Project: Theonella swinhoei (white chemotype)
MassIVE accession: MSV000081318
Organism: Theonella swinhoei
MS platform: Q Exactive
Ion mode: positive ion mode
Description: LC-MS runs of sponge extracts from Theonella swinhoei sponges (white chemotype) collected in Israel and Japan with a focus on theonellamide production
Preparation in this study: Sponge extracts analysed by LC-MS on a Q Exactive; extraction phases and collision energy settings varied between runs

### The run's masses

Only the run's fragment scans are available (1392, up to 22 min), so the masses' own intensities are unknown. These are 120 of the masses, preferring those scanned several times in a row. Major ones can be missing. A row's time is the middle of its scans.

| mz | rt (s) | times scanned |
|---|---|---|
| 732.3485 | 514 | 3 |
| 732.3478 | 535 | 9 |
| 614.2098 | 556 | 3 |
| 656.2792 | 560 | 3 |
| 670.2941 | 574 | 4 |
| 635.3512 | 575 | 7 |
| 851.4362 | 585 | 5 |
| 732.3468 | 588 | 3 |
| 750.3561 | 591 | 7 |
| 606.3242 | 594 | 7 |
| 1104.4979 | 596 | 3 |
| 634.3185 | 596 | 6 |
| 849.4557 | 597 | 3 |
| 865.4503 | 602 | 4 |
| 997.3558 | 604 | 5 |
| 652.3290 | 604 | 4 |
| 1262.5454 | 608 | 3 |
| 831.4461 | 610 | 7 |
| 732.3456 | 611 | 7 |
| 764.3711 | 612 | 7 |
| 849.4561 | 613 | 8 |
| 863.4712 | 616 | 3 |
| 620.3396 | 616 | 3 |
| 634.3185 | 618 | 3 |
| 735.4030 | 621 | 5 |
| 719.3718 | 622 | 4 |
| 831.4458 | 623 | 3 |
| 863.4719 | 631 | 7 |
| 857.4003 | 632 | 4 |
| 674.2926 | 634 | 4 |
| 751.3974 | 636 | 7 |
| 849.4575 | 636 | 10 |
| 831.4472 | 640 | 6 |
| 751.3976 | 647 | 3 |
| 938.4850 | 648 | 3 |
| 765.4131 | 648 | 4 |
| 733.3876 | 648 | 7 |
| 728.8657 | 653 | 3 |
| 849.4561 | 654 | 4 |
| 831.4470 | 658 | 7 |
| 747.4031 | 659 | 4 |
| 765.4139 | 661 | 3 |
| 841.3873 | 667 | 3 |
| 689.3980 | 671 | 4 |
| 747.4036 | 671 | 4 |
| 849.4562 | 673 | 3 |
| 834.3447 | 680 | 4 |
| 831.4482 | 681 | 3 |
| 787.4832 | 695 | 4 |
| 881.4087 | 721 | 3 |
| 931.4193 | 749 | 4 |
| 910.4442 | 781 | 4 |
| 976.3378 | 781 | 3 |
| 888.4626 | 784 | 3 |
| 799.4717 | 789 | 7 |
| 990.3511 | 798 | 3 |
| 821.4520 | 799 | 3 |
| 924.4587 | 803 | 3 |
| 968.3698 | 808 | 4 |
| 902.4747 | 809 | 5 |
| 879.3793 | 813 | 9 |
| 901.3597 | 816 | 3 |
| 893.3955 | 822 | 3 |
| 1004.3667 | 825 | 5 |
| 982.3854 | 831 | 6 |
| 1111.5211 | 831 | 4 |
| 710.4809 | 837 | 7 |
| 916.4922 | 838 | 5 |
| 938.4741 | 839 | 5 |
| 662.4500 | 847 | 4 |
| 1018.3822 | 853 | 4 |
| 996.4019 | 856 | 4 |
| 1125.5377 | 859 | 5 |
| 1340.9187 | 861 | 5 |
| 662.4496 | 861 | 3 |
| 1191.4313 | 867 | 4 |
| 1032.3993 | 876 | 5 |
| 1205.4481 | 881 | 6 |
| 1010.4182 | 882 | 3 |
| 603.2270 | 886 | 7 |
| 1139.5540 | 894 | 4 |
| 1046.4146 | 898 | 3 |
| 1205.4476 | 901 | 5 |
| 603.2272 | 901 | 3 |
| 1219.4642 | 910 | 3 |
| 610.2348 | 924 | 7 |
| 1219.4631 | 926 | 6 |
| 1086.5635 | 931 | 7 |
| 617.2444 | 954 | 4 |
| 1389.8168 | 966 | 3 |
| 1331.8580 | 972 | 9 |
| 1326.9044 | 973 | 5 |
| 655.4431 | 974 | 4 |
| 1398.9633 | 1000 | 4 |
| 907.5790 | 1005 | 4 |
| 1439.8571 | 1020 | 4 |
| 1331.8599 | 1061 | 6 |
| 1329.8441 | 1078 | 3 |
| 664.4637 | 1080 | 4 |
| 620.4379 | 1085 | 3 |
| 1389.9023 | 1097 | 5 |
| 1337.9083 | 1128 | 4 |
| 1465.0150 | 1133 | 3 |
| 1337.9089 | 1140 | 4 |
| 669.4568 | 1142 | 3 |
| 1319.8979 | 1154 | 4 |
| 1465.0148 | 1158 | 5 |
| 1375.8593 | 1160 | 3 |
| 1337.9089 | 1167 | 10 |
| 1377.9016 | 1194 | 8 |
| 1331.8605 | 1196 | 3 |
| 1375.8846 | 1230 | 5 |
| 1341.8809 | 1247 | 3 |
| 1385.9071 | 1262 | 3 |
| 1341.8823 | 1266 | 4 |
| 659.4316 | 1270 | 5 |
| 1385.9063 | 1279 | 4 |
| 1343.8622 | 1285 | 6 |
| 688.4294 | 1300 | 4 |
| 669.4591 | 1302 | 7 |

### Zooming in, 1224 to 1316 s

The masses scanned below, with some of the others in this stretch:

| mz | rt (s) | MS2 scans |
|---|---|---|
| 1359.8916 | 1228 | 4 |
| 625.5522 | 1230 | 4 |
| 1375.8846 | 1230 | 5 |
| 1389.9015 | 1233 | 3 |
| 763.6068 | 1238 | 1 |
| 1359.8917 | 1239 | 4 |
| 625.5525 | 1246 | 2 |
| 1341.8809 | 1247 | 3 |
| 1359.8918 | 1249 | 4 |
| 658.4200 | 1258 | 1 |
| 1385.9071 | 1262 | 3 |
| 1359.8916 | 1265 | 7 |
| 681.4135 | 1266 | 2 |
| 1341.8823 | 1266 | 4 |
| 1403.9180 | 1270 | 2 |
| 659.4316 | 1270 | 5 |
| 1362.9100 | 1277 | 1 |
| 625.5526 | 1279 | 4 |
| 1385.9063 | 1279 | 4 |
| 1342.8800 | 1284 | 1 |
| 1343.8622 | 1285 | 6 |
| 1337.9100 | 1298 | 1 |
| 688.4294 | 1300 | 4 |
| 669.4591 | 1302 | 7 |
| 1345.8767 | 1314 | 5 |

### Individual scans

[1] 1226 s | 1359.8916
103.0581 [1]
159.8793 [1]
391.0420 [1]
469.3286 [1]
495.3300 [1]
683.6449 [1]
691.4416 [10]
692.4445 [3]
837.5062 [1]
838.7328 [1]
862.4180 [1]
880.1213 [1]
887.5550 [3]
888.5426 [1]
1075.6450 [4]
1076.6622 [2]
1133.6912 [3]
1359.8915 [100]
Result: Tentative composition C74H128NaO20+.

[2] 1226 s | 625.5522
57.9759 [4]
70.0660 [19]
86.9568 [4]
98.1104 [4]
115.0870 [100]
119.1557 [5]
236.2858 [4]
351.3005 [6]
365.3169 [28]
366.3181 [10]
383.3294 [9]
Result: Ion C37H73N2O5+, likely [M+H]+ of C37H72N2O5; structure open. (p = 0.97). Likely class: Carboxylic acids and derivatives.
Candidates for C37H72N2O5 [M+H]+, with the chance of each: 19% Ornithine-containing lipid, CC(C)CCCCCCCCCCCC(=O)OC(CCCCCCCCCCCC(C)C)CC(=O)NC(CCCN)C(=O)O; 5% CCCCCCCCCCCCCCC(CC(=O)NC(CCCN)C(=O)O)OC(=O)CCCCCCCCCCCC(C)C (in silico); 76% none of these
Peak formulas, by exact mass: 383.3294 C22H43N2O3+; 365.3169 C22H41N2O2+; 351.3005 C21H39N2O2+; 115.0870 C5H11N2O+; 70.0660 C4H8N+

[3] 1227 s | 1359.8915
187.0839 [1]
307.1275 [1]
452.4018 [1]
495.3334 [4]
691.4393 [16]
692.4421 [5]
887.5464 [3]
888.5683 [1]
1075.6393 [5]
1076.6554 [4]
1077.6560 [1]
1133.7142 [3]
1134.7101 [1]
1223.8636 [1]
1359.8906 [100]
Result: Tentative composition C74H128NaO20+.

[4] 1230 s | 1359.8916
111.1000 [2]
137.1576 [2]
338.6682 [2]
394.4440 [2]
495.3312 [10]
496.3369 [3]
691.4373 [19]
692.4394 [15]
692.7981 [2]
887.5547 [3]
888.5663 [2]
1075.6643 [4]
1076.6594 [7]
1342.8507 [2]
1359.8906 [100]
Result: Tentative composition C74H128NaO20+.

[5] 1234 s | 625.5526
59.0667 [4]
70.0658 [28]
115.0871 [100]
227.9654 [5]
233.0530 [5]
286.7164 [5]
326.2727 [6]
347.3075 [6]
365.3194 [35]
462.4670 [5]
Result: Ion C37H73N2O5+, likely [M+H]+ of C37H72N2O5; structure open. (p = 0.97).
Candidates for C37H72N2O5 [M+H]+, with the chance of each: 19% Ornithine-containing lipid, CC(C)CCCCCCCCCCCC(=O)OC(CCCCCCCCCCCC(C)C)CC(=O)NC(CCCN)C(=O)O; 5% CCCCCCCCCCCCCCC(CC(=O)NC(CCCN)C(=O)O)OC(=O)CCCCCCCCCCCC(C)C (in silico); 76% none of these
Peak formulas, by exact mass: 462.4670 C31H60NO+ loss of C6H13NO4; 365.3194 C22H41N2O2+; 115.0871 C5H11N2O+; 70.0658 C4H8N+

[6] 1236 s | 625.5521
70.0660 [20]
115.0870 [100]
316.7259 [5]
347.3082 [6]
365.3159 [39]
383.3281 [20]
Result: Ion C37H73N2O5+, likely [M+H]+ of C37H72N2O5; structure open. (p = 0.99). Likely class: Carboxylic acids and derivatives.
Candidates for C37H72N2O5 [M+H]+, with the chance of each: 19% Ornithine-containing lipid, CC(C)CCCCCCCCCCCC(=O)OC(CCCCCCCCCCCC(C)C)CC(=O)NC(CCCN)C(=O)O; 5% CCCCCCCCCCCCCCC(CC(=O)NC(CCCN)C(=O)O)OC(=O)CCCCCCCCCCCC(C)C (in silico); 76% none of these
Peak formulas, by exact mass: 383.3281 C22H43N2O3+; 115.0870 C5H11N2O+; 70.0660 C4H8N+

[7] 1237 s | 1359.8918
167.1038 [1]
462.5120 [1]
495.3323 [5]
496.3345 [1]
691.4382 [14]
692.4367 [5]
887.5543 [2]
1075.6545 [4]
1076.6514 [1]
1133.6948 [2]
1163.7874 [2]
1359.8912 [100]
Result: Tentative composition C74H128NaO20+.

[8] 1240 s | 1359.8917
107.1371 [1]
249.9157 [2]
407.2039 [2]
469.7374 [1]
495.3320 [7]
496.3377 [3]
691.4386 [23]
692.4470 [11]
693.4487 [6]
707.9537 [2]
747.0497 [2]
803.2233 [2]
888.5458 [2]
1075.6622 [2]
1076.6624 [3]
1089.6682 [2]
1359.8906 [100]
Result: Tentative composition C74H128NaO20+.

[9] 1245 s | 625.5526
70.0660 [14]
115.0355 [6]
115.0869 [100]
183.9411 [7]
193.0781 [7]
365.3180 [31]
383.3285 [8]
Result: Ion C37H73N2O5+, likely [M+H]+ of C37H72N2O5; structure open. (p = 0.98).
Candidates for C37H72N2O5 [M+H]+, with the chance of each: 19% Ornithine-containing lipid, CC(C)CCCCCCCCCCCC(=O)OC(CCCCCCCCCCCC(C)C)CC(=O)NC(CCCN)C(=O)O; 5% CCCCCCCCCCCCCCC(CC(=O)NC(CCCN)C(=O)O)OC(=O)CCCCCCCCCCCC(C)C (in silico); 76% none of these
Peak formulas, by exact mass: 383.3285 C22H43N2O3+; 365.3180 C22H41N2O2+; 115.0869 C5H11N2O+; 70.0660 C4H8N+

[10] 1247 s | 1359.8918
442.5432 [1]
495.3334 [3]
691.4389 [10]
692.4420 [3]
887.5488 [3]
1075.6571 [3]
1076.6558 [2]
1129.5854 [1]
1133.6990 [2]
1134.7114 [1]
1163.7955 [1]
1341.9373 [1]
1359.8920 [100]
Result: Tentative composition C74H128NaO20+.

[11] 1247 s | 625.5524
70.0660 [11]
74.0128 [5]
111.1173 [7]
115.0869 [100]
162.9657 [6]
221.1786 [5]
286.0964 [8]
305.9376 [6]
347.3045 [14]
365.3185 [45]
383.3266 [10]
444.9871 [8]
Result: Ion C37H73N2O5+, likely [M+H]+ of C37H72N2O5; structure open. (p = 0.96).
Candidates for C37H72N2O5 [M+H]+, with the chance of each: 19% Ornithine-containing lipid, CC(C)CCCCCCCCCCCC(=O)OC(CCCCCCCCCCCC(C)C)CC(=O)NC(CCCN)C(=O)O; 5% CCCCCCCCCCCCCCC(CC(=O)NC(CCCN)C(=O)O)OC(=O)CCCCCCCCCCCC(C)C (in silico); 76% none of these
Peak formulas, by exact mass: 365.3185 C22H41N2O2+; 115.0869 C5H11N2O+; 111.1173 C8H15+; 70.0660 C4H8N+

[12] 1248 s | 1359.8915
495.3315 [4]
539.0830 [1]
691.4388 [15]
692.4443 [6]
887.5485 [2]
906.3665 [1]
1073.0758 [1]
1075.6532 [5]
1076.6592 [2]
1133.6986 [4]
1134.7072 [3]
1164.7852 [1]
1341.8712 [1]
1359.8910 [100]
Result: Tentative composition C74H128NaO20+.

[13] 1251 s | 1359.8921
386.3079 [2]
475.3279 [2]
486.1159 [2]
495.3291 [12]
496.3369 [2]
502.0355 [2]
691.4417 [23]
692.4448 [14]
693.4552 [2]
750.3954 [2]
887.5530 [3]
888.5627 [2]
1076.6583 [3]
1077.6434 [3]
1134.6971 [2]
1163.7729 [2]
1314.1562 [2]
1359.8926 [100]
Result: Tentative composition C74H128NaO20+.

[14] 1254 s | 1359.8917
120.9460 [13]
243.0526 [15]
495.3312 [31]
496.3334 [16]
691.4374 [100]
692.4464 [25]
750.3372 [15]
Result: Tentative composition C74H128NaO20+. A better scan would help confirm this. Much of the strong signal is not assigned to this ion.

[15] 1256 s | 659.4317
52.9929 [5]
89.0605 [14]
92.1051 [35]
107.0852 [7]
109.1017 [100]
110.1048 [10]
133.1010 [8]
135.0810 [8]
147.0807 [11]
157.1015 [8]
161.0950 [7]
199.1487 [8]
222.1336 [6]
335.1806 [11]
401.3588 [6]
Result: Ion C42H59O6+, likely [M+H]+ of C42H58O6; structure open. (p = 0.79). Likely class: Prenol lipids.
Peak formulas, by exact mass: 335.1806 C26H23+; 199.1487 C15H19+; 157.1015 C12H13+; 147.0807 C10H11O+; 135.0810 C9H11O+; 133.1010 C10H13+; 109.1017 C8H13+; 107.0852 C8H11+

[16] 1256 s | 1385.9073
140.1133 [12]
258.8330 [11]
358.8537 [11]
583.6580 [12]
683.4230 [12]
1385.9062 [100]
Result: Tentative composition C76H130NaO20+. A better scan would help confirm this.

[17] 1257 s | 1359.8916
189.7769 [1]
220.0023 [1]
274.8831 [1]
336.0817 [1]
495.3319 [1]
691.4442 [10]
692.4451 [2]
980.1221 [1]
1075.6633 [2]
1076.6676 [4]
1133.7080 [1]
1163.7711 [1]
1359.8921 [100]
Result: Tentative composition C74H128NaO20+.

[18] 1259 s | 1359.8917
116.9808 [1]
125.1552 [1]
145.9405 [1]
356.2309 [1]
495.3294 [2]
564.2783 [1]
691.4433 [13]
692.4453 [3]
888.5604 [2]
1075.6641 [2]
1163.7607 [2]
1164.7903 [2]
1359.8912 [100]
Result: Tentative composition C74H128NaO20+. A better scan would help confirm this.

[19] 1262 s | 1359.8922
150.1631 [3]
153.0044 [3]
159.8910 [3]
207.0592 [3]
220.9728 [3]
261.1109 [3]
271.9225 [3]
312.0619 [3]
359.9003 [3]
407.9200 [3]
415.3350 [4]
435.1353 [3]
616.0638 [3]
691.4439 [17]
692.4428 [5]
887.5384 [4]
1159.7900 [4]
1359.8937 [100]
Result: Tentative composition C74H128NaO20+. A better scan would help confirm this.

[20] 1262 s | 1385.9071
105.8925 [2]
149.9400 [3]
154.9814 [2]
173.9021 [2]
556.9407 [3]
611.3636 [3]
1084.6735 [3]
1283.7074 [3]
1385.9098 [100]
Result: Tentative composition C76H130NaO20+. A better scan would help confirm this.

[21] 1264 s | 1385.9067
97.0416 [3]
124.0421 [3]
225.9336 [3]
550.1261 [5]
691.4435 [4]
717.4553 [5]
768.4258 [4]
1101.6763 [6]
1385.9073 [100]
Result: Tentative composition C76H130NaO20+. A better scan would help confirm this.

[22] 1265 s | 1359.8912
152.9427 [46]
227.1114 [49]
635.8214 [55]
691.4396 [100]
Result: Tentative composition C74H128NaO20+. A better scan would help confirm this. Much of the strong signal is not assigned to this ion.

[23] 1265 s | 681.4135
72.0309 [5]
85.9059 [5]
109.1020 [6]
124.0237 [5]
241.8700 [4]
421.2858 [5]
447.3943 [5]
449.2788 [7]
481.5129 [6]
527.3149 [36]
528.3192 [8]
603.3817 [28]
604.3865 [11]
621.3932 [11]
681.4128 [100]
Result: Elutes with scan 15, and the two masses fit one molecule, C42H58O6, as [M+H]+ there and [M+Na]+ here. [M+Na]+ of C42H58O6: Fucoxanthin, CC(=O)OC1CC(C)(C)C(=C=CC(C)=CC=CC(C)=CC=CC=C(C)C=CC=C(C)C(=O)CC23OC2(C)CC(O)CC3(C)C)C(C)(O)C1, or an isomer much like it. (p = 0.93). Likely class: Prenol lipids. Another ion of the same compound would help confirm this.
Peak formulas, by exact mass: 681.4128 precursor; 621.3932 C40H54NaO4+ loss of C2H4O2; 603.3817 C40H52NaO3+ loss of C2H6O3; 527.3149 C33H44NaO4+ loss of C9H14O2; 109.1020 C8H13+

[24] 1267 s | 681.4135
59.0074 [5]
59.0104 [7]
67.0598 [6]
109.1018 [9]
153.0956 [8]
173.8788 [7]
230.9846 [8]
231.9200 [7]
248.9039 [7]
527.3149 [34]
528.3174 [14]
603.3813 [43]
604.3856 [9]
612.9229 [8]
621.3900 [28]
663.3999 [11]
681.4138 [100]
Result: Elutes with scan 15, and together they fit one molecule, C42H58O6, as [M+H]+ there and [M+Na]+ here. The ion is then C42H58NaO6+.

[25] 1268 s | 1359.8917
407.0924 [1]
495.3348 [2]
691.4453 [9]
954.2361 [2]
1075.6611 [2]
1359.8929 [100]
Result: Tentative composition C74H128NaO20+. A better scan would help confirm this.

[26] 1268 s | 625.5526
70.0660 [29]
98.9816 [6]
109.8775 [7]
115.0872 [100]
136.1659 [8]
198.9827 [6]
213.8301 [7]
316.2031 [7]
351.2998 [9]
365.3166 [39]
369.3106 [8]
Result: Ion C37H73N2O5+, likely [M+H]+ of C37H72N2O5; structure open. (p = 0.95). Likely class: Carboxylic acids and derivatives.
Candidates for C37H72N2O5 [M+H]+, with the chance of each: 19% Ornithine-containing lipid, CC(C)CCCCCCCCCCCC(=O)OC(CCCCCCCCCCCC(C)C)CC(=O)NC(CCCN)C(=O)O; 5% CCCCCCCCCCCCCCC(CC(=O)NC(CCCN)C(=O)O)OC(=O)CCCCCCCCCCCC(C)C (in silico); 76% none of these
Peak formulas, by exact mass: 365.3166 C22H41N2O2+; 115.0872 C5H11N2O+; 70.0660 C4H8N+

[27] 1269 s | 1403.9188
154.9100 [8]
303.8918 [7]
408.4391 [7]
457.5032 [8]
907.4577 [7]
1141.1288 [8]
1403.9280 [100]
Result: Tentative composition C76H132NaO21+. Another ion of the same compound would help confirm this.

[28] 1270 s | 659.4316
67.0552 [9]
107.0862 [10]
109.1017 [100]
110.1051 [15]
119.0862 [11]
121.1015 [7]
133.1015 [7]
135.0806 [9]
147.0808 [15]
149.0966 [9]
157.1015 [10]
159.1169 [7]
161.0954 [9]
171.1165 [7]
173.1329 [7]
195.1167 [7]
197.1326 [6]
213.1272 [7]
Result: Comes out with scan 23, and together they fit one molecule, C42H58O6, as [M+Na]+ there and [M+H]+ here. Fucoxanthin, C42H58O6, [M+H]+, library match (level 2). SMILES CC(=O)OC1CC(C)(C)C(=C=CC(C)=CC=CC(C)=CC=CC=C(C)C=CC=C(C)C(=O)CC23OC2(C)CC(O)CC3(C)C)C(C)(O)C1. Belongs to Prenol lipids.
Peak formulas, by exact mass: 197.1326 C15H17+; 195.1167 C15H15+; 173.1329 C13H17+; 171.1165 C13H15+; 159.1169 C12H15+; 157.1015 C12H13+; 149.0966 C10H13O+; 147.0808 C10H11O+; 135.0806 C9H11O+; 133.1015 C10H13+; 121.1015 C9H13+; 119.0862 C9H11+; 109.1017 C8H13+; 107.0862 C8H11+; 67.0552 C5H7+

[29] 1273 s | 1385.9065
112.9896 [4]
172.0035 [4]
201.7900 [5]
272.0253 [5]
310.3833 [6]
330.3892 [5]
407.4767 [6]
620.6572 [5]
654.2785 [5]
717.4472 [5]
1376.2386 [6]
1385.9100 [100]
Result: Tentative composition C76H130NaO20+. A better scan would help confirm this.

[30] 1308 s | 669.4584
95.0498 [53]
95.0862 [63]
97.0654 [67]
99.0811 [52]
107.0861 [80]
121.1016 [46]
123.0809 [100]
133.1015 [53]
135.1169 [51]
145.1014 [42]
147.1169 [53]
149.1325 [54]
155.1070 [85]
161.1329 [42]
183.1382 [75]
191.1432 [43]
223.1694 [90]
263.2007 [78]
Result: [M+H]+ of C37H64O10; a weak lead is MONENSIN SODIUM (monensin A is shown), CCC1(O)OC(C2CC(C)C(C3(CC)CCC(C4(C)CCC5(CC(O)C(C)C(C(C)C(OC)C(C)C(=O)O)O5)O4)O3)O2)C(C)CC1C or something close to it. (p = 0.57).
Candidates for C37H64O10 [M+H]+, with the chance of each: 14% MONENSIN SODIUM (monensin A is shown), CCC1(O)OC(C2CC(C)C(C3(CC)CCC(C4(C)CCC5(CC(O)C(C)C(C(C)C(OC)C(C)C(=O)O)O5)O4)O3)O2)C(C)CC1C; 8% CCC1(C2OC(C3OC(O)(CO)C(C)CC3C)CC2C)CCC(C2(C)CCC3(CC(O)C(C)C(C(C)C(OC)C(C)C(C)=O)O3)O2)O1; 4% CCC1(C2OC(C3OC(C)(CO)C(C)CC3C)CC2C)CCC(C2(C)CCC3(CC(O)C(C)C(C(C)C(OC)C(C)C(=O)O)O3)O2)O1; 74% none of these
Peak formulas, by exact mass: 263.2007 C17H27O2+; 223.1694 C14H23O2+; 191.1432 C13H19O+; 183.1382 C11H19O2+; 161.1329 C12H17+; 155.1070 C9H15O2+; 149.1325 C11H17+; 147.1169 C11H15+; 145.1014 C11H13+; 135.1169 C10H15+; 133.1015 C10H13+; 123.0809 C8H11O+; 121.1016 C9H13+; 107.0861 C8H11+; 99.0811 C6H11O+; 97.0654 C6H9O+; 95.0862 C7H11+; 95.0498 C6H7O+

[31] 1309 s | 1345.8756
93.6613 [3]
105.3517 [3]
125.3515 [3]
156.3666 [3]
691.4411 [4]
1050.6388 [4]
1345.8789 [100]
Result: The ion is C73H126NaO20+. A better scan would help confirm this.

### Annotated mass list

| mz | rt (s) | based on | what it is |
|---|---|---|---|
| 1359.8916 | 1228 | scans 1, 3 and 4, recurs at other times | tentatively C74H128NaO20+ (perhaps background, or a peak's tail) |
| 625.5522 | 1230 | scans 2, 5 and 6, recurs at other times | probably C37H72N2O5 [M+H]+ (perhaps background, or a peak's tail) |
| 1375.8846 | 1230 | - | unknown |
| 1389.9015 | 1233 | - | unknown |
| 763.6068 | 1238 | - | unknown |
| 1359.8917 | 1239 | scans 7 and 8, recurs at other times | tentatively C74H128NaO20+ (perhaps background, or a peak's tail) |
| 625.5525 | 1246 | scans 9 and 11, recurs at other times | probably C37H72N2O5 [M+H]+ (perhaps background, or a peak's tail) |
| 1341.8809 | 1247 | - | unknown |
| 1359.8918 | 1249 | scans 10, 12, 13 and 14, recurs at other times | tentatively C74H128NaO20+ (perhaps background, or a peak's tail) |
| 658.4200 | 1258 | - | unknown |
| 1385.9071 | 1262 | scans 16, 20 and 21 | tentatively C76H130NaO20+ |
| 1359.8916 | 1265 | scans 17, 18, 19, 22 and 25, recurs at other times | tentatively C74H128NaO20+ (perhaps background, or a peak's tail) |
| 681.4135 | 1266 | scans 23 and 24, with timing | probably [M+Na]+ of the molecule that gives 659.4316 (putatively Fucoxanthin) |
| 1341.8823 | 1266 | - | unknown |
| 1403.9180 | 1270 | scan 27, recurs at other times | tentatively C76H132NaO21+ (perhaps background, or a peak's tail) |
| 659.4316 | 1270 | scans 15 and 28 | putatively Fucoxanthin, C42H58O6 [M+H]+ |
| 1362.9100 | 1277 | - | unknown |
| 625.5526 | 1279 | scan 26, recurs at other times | probably C37H72N2O5 [M+H]+ (perhaps background, or a peak's tail) |
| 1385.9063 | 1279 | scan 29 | tentatively C76H130NaO20+ |
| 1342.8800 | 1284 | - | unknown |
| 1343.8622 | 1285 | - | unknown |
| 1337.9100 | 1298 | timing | probably [2M+H]+ of the molecule that gives 669.4591 (tentatively MONENSIN SODIUM (monensin A is shown) or an isomer) |
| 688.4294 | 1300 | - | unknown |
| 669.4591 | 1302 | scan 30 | tentatively MONENSIN SODIUM (monensin A is shown) or an isomer, C37H64O10 [M+H]+ |
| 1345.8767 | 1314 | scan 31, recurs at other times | probably C73H126NaO20+ (perhaps background, or a peak's tail) |

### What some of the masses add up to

- At 1270 s, 2 masses probably come from one molecule, putatively Fucoxanthin (C42H58O6): 659.4316 [M+H]+ and 681.4135 [M+Na]+.
- At 1302 s, 2 masses probably come from one molecule, tentatively MONENSIN SODIUM (monensin A is shown) or an isomer (C37H64O10): 669.4591 [M+H]+ and 1337.9100 [2M+H]+.